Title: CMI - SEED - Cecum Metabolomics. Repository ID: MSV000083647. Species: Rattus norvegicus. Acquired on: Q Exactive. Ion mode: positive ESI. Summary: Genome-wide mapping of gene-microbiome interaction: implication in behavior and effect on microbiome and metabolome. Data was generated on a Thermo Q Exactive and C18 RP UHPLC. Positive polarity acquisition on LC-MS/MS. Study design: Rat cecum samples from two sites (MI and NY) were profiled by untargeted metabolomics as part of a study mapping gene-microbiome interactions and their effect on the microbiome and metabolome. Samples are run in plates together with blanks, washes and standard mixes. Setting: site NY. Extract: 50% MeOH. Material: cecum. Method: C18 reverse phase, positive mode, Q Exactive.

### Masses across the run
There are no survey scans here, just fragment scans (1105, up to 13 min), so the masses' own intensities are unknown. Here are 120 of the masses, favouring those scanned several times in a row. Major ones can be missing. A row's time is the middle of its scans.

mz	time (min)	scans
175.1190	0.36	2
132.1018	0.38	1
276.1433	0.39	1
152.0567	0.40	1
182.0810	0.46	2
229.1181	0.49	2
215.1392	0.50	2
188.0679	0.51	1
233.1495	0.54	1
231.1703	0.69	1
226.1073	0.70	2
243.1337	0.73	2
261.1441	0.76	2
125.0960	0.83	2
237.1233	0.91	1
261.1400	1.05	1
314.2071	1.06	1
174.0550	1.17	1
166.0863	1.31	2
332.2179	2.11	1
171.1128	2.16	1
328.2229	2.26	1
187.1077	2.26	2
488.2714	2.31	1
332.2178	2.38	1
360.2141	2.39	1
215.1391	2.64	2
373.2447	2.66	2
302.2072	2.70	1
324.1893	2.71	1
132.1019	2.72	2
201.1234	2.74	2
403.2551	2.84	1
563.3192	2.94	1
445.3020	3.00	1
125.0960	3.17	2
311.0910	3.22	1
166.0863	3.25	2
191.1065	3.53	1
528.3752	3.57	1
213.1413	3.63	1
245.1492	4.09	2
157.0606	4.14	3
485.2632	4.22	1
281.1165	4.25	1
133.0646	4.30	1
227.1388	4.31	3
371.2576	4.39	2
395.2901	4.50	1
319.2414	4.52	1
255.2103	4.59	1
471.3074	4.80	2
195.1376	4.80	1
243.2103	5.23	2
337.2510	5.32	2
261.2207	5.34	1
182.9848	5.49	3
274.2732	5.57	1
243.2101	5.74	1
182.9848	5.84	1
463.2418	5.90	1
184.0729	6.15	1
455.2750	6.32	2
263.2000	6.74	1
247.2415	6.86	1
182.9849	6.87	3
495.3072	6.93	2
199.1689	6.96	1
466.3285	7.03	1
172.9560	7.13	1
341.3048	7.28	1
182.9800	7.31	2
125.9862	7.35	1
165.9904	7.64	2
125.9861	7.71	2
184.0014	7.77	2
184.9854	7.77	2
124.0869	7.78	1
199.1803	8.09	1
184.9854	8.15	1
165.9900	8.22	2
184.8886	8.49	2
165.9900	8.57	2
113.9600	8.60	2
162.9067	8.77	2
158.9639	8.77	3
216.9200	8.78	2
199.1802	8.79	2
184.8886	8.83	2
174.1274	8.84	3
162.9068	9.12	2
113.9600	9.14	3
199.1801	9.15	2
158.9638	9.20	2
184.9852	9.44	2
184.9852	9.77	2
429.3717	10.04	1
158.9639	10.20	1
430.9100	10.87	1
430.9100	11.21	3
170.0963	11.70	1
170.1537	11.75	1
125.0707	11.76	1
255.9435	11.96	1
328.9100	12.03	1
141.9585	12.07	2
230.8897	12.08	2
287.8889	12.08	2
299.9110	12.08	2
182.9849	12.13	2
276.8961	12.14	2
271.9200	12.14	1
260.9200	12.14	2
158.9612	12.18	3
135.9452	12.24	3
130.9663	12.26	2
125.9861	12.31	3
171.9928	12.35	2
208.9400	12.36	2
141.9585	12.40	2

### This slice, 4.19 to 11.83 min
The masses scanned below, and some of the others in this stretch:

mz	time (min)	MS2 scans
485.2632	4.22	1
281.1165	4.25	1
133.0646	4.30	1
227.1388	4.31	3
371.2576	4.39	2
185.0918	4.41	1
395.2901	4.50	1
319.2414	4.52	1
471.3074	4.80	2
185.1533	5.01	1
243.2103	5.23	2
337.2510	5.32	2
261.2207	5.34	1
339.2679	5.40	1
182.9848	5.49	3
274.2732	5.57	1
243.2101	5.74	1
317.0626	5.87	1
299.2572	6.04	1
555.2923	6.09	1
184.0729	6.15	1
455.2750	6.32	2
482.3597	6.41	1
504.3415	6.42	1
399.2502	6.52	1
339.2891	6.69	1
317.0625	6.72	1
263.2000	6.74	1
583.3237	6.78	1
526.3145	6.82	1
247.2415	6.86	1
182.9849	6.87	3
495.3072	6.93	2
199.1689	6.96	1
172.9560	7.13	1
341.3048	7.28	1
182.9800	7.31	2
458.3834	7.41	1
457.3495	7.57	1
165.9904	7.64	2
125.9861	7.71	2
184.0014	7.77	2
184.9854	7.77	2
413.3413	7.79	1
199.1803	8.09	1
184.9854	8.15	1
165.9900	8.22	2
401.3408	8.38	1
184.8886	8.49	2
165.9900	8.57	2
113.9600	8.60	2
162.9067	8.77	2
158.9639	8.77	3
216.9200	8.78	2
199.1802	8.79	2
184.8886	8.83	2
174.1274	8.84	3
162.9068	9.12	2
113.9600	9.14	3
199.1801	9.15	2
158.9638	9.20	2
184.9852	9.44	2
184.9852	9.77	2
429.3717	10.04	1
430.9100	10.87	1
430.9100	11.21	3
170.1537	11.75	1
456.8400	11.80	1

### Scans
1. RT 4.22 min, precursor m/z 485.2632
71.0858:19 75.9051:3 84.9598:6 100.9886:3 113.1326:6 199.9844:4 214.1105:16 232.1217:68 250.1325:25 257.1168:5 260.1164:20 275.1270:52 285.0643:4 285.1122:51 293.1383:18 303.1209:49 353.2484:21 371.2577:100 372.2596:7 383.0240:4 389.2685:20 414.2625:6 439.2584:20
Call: Losses from the precursor: CH2O2 to 439.2584. By mass alone: 113.1326 C8H17+, 71.0858 C5H11+.

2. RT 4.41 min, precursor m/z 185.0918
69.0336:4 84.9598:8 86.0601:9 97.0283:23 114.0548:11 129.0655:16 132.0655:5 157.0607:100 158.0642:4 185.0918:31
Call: Likely formula C8H12N2O3 ([M+H]+, ion C8H13N2O3+).
Fragment ions:
m/z 185.0918 C8H13N2O3+ (precursor)
m/z 157.0607 C6H9N2O3+ (loss of C2H4)
m/z 132.0655 C5H10NO3+ (loss of C3H3N)
m/z 129.0655 C5H9N2O2+ (loss of C3H4O)
m/z 114.0548 C5H8NO2+ (loss of C3H5NO)
m/z 97.0283 C5H5O2+ (loss of C3H8N2O)
m/z 86.0601 C4H8NO+ (loss of C4H5NO2)
Possible structures for C8H12N2O3 [M+H]+ (probability):
barbital, CCC1(CC)C(=O)NC(=O)NC1=O: 0.39
1,5-diethyl-1,3-diazinane-2,4,6-trione, CCC1C(=O)NC(=O)N(CC)C1=O: 0.04
6-ethoxy-5,5-dimethylpyrimidine-2,4-dione, CCOC1=NC(=O)NC(=O)C1(C)C: 0.03
other: 0.54

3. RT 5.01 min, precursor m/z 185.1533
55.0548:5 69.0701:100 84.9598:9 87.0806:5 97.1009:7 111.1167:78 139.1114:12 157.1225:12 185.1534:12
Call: Ion formula C11H21O2+; adduct and structure open.
Fragment ions:
m/z 185.1534 C11H21O2+ (precursor)
m/z 157.1225 C9H17O2+ (loss of C2H4)
m/z 139.1114 C9H15O+ (loss of C2H6O)
m/z 111.1167 C8H15+ (loss of C3H6O2)
m/z 97.1009 C7H13+ (loss of C4H8O2)
m/z 87.0806 C5H11O+ (loss of C6H10O)
m/z 69.0701 C5H9+
m/z 55.0548 C4H7+

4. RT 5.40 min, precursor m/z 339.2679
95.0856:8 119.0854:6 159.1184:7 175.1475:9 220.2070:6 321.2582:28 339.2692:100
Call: Ion formula probably C24H35O+.
Fragment ions:
m/z 339.2692 C24H35O+ (precursor)
m/z 321.2582 C24H33+ (loss of H2O)
m/z 175.1475 C13H19+
m/z 119.0854 C9H11+
m/z 95.0856 C7H11+

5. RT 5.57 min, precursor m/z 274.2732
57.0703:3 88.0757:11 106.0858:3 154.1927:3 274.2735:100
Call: Ion formula C16H36NO2+; adduct and structure open.
Fragment ions:
m/z 274.2735 C16H36NO2+ (precursor)
m/z 106.0858 C4H12NO2+
m/z 88.0757 C4H10NO+
m/z 57.0703 C4H9+

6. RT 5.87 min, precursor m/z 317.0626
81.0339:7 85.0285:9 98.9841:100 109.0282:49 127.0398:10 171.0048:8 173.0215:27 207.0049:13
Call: Ion formula C9H18O10P+; adduct and structure open.
Fragment ions:
m/z 207.0049 C6H8O6P+
m/z 173.0215 C3H10O6P+
m/z 171.0048 C3H8O6P+
m/z 127.0398 C6H7O3+
m/z 109.0282 C6H5O2+
m/z 98.9841 H4O4P+
m/z 85.0285 C4H5O2+
m/z 81.0339 C5H5O+

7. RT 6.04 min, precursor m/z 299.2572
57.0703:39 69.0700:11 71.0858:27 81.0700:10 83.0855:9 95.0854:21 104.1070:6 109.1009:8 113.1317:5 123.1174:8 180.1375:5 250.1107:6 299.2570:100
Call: Ion formula C18H35O3+; adduct and structure open. Likely class: Glycerolipids.
Fragment ions:
m/z 299.2570 C18H35O3+ (precursor)
m/z 123.1174 C9H15+
m/z 113.1317 C8H17+
m/z 109.1009 C8H13+
m/z 95.0854 C7H11+
m/z 83.0855 C6H11+
m/z 81.0700 C6H9+
m/z 71.0858 C5H11+
m/z 69.0700 C5H9+
m/z 57.0703 C4H9+

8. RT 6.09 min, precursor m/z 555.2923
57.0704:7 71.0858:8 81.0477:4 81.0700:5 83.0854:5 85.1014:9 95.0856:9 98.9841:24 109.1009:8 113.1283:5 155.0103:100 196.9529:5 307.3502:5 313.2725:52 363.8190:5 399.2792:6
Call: A weak lead: LPI 16:0, C25H49O12P, [M+H-H2O]+.
Fragment ions:
m/z 313.2725 C19H37O3+
m/z 155.0103 C3H8O5P+
m/z 109.1009 C8H13+
m/z 98.9841 H4O4P+
m/z 95.0856 C7H11+
m/z 85.1014 C6H13+
m/z 83.0854 C6H11+
m/z 81.0700 C6H9+
m/z 71.0858 C5H11+
m/z 57.0704 C4H9+

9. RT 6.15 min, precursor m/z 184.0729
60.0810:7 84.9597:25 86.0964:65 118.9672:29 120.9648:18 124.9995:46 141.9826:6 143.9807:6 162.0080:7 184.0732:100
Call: Ion formula C5H15NO4P+; adduct and structure open.
Fragment ions:
m/z 184.0732 C5H15NO4P+ (precursor)
m/z 124.9995 C2H6O4P+ (loss of C3H9N)
m/z 86.0964 C5H12N+ (loss of H3PO4)
m/z 60.0810 C3H10N+

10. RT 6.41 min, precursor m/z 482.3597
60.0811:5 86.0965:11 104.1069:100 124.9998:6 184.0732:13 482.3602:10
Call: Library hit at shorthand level: LPC O-16:0 | C24H52NO6P | [M+H]+. Compound class: ether lysophosphatidylcholine.
Fragment ions:
m/z 482.3602 C24H53NO6P+ (precursor)
m/z 184.0732 C5H15NO4P+
m/z 124.9998 C2H6O4P+
m/z 104.1069 C5H14NO+
m/z 86.0965 C5H12N+
m/z 60.0811 C3H10N+

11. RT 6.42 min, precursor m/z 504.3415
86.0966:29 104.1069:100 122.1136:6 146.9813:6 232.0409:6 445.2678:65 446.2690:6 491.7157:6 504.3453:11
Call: Appears at about the same time as scan 10, and together they fit one molecule, C24H52NO6P, as [M+H]+ there and [M+Na]+ here. A weak lead: LPC O-16:0, C24H52NO6P, [M+Na]+.
Fragment ions:
m/z 504.3453 C24H52NNaO6P+ (precursor)
m/z 445.2678 C21H43NaO6P+ (loss of C3H9N)
m/z 146.9813 C2H5NaO4P+
m/z 104.1069 C5H14NO+
m/z 86.0966 C5H12N+

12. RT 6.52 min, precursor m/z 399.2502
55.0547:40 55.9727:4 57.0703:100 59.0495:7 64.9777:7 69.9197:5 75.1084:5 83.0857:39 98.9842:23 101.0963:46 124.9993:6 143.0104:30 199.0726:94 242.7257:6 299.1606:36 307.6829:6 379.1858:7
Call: Ion formula C18H40O7P+; adduct and structure open. Likely class: Organic phosphoric acids and derivatives.
Fragment ions:
m/z 299.1606 C12H28O6P+
m/z 199.0726 C6H16O5P+
m/z 143.0104 C2H8O5P+
m/z 124.9993 C2H6O4P+
m/z 101.0963 C6H13O+
m/z 98.9842 H4O4P+
m/z 83.0857 C6H11+
m/z 59.0495 C3H7O+
m/z 57.0703 C4H9+
m/z 55.0547 C4H7+

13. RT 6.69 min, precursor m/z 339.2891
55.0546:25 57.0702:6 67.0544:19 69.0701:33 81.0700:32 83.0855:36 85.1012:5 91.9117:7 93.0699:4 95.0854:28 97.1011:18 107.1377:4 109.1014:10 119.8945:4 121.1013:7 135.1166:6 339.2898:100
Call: Ion formula C21H39O3+; adduct and structure open. Likely class: Glycerolipids. May be an in-source fragment.
Fragment ions:
m/z 339.2898 C21H39O3+ (precursor)
m/z 135.1166 C10H15+
m/z 121.1013 C9H13+
m/z 109.1014 C8H13+
m/z 97.1011 C7H13+
m/z 95.0854 C7H11+
m/z 93.0699 C7H9+
m/z 85.1012 C6H13+
m/z 83.0855 C6H11+
m/z 81.0700 C6H9+
m/z 69.0701 C5H9+
m/z 67.0544 C5H7+
m/z 57.0702 C4H9+
m/z 55.0546 C4H7+

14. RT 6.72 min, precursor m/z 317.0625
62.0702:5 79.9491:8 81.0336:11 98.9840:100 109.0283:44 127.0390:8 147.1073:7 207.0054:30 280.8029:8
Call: Ion formula C9H18O10P+; adduct and structure open.
Fragment ions:
m/z 207.0054 C6H8O6P+
m/z 127.0390 C6H7O3+
m/z 109.0283 C6H5O2+
m/z 98.9840 H4O4P+
m/z 81.0336 C5H5O+

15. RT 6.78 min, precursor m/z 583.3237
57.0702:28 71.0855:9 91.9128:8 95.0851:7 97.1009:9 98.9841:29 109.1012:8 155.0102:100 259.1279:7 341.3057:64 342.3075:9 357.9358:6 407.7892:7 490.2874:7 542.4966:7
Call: Likely the lipid LPI 18:0 (C27H53O12P, [M+H-H2O]+).
Fragment ions:
m/z 341.3057 C21H41O3+
m/z 155.0102 C3H8O5P+
m/z 109.1012 C8H13+
m/z 98.9841 H4O4P+
m/z 97.1009 C7H13+
m/z 95.0851 C7H11+
m/z 71.0855 C5H11+
m/z 57.0702 C4H9+

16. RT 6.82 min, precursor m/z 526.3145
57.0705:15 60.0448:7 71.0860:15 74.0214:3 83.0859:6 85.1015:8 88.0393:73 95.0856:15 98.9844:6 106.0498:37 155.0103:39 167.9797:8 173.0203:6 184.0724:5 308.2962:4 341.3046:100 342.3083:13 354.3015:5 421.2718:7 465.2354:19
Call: A weak lead: LPS 18:0, C24H48NO9P, [M+H]+.
Fragment ions:
m/z 421.2718 C21H42O6P+
m/z 354.3015 C21H40NO3+
m/z 341.3046 C21H41O3+
m/z 184.0724 C5H15NO4P+
m/z 173.0203 C3H10O6P+
m/z 155.0103 C3H8O5P+
m/z 106.0498 C3H8NO3+
m/z 98.9844 H4O4P+
m/z 95.0856 C7H11+
m/z 88.0393 C3H6NO2+
m/z 85.1015 C6H13+
m/z 83.0859 C6H11+
m/z 71.0860 C5H11+
m/z 60.0448 C2H6NO+
m/z 57.0705 C4H9+

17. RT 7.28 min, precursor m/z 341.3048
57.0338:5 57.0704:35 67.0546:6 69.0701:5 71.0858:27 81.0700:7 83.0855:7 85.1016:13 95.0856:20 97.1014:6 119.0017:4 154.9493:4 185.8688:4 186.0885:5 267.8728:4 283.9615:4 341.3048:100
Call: Ion formula C21H41O3+; adduct and structure open. Likely class: Glycerolipids.
Fragment ions:
m/z 341.3048 C21H41O3+ (precursor)
m/z 97.1014 C7H13+
m/z 95.0856 C7H11+
m/z 85.1016 C6H13+
m/z 83.0855 C6H11+
m/z 81.0700 C6H9+
m/z 71.0858 C5H11+
m/z 69.0701 C5H9+
m/z 67.0546 C5H7+
m/z 57.0704 C4H9+
m/z 57.0338 C3H5O+

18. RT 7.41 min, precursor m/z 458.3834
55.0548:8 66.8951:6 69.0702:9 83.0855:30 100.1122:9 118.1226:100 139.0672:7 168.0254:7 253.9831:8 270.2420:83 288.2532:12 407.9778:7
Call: Ion formula C26H52NO5+; adduct and structure open. Likely class: Fatty Acyls.
Fragment ions:
m/z 288.2532 C16H34NO3+
m/z 270.2420 C16H32NO2+
m/z 118.1226 C6H16NO+
m/z 100.1122 C6H14N+
m/z 83.0855 C6H11+
m/z 69.0702 C5H9+
m/z 55.0548 C4H7+

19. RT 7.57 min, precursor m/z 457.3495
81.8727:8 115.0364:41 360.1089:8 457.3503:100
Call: Likely formula C24H50O6 ([M+Na]+, ion C24H50NaO6+). Another ion of the same compound would help confirm this.
Fragment ions:
m/z 457.3503 C24H50NaO6+ (precursor)
m/z 115.0364 C3H8NaO3+

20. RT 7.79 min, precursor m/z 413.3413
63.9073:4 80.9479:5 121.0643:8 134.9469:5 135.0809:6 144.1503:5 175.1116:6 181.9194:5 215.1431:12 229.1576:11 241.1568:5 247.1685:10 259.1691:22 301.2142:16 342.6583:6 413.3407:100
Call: Ion formula C28H45O2+; adduct and structure open.
Fragment ions:
m/z 413.3407 C28H45O2+ (precursor)
m/z 259.1691 C17H23O2+
m/z 247.1685 C16H23O2+
m/z 229.1576 C16H21O+
m/z 215.1431 C15H19O+
m/z 175.1116 C12H15O+
m/z 135.0809 C9H11O+
m/z 121.0643 C8H9O+

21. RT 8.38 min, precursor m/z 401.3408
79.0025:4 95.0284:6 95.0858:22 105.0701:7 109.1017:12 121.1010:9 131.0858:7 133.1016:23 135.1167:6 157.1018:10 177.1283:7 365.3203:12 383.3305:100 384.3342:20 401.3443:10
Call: Ion formula C27H45O2+; adduct and structure open. Likely class: Steroids and steroid derivatives.
Fragment ions:
m/z 401.3443 C27H45O2+ (precursor)
m/z 383.3305 C27H43O+ (loss of H2O)
m/z 365.3203 C27H41+ (loss of 2 H2O)
m/z 177.1283 C12H17O+
m/z 157.1018 C12H13+
m/z 135.1167 C10H15+
m/z 133.1016 C10H13+
m/z 131.0858 C10H11+
m/z 121.1010 C9H13+
m/z 109.1017 C8H13+
m/z 105.0701 C8H9+
m/z 95.0858 C7H11+

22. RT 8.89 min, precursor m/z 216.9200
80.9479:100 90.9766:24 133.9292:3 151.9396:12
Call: Reads as inorganic or metal-containing ion.

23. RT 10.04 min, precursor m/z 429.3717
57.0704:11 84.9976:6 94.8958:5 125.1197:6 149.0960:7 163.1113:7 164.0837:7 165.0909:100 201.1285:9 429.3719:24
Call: Ion formula C29H49O2+; adduct and structure open. Likely class: Prenol lipids.
Fragment ions:
m/z 429.3719 C29H49O2+ (precursor)
m/z 165.0909 C10H13O2+
m/z 163.1113 C11H15O+
m/z 149.0960 C10H13O+
m/z 57.0704 C4H9+
Possible structures for C29H48O2 [M+H]+ (probability):
Cc1c(C)c2c(c(C)c1O)CCC(C)(C=CCC(C)CCCC(C)CCCC(C)C)O2: 0.26
other: 0.74

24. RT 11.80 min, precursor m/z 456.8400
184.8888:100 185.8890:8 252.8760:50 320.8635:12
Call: Reads as inorganic or metal-containing ion.

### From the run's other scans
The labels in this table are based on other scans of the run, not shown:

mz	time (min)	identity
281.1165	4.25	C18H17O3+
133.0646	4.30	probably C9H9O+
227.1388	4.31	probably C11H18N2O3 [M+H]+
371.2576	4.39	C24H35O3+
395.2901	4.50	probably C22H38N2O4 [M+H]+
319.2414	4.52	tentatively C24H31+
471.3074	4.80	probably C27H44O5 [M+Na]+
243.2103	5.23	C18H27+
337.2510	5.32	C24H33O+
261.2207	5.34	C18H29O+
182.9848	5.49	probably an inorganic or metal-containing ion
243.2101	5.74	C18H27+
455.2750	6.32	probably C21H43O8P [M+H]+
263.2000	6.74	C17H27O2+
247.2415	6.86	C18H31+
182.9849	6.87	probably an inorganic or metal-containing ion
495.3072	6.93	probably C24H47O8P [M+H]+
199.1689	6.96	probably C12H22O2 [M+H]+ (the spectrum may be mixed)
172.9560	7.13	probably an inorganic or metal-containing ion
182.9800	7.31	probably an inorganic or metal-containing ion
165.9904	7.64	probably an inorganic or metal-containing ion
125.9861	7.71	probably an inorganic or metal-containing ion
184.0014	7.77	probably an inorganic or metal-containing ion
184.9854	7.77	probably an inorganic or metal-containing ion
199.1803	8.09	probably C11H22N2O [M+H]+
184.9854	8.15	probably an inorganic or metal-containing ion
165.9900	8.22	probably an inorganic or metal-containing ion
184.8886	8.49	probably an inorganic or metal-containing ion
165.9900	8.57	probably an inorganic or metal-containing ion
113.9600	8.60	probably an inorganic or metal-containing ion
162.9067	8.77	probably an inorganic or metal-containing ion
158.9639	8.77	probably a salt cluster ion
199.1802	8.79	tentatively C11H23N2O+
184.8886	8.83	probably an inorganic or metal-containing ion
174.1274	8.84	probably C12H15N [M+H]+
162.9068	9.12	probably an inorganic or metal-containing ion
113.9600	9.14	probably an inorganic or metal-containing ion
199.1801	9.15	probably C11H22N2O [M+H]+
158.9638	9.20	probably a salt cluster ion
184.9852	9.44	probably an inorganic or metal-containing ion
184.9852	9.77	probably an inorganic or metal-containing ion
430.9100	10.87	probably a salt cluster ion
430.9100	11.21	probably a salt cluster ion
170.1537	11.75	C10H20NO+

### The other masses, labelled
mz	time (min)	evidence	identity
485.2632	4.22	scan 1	unassigned
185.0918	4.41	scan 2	probably C8H12N2O3 [M+H]+
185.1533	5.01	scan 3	C11H21O2+
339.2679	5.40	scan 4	tentatively C24H35O+
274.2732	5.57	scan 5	C16H36NO2+
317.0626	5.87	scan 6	C9H18O10P+
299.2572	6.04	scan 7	C18H35O3+
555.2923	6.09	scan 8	tentatively LPI 16:0, C25H49O12P [M+H-H2O]+
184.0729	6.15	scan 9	C5H15NO4P+
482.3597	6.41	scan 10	putatively LPC O-16:0, C24H52NO6P [M+H]+
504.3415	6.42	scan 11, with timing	probably [M+Na]+ of the molecule that gives 482.3597 (putatively LPC O-16:0)
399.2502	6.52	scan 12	C18H40O7P+
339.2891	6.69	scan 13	C21H39O3+
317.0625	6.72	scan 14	C9H18O10P+
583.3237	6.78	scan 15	likely LPI 18:0, C27H53O12P [M+H-H2O]+
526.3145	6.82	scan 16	tentatively LPS 18:0, C24H48NO9P [M+H]+
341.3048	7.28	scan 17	C21H41O3+
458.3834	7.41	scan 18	C26H52NO5+
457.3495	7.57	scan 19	probably C24H50O6 [M+Na]+
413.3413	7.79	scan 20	C28H45O2+
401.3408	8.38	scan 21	C27H45O2+
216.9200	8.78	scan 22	probably an inorganic or metal-containing ion
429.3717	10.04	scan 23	C29H49O2+
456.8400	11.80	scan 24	probably an inorganic or metal-containing ion

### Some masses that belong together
- At 6.41 min, 2 masses probably come from one molecule, putatively LPC O-16:0 (C24H52NO6P): 482.3597 [M+H]+ and 504.3415 [M+Na]+.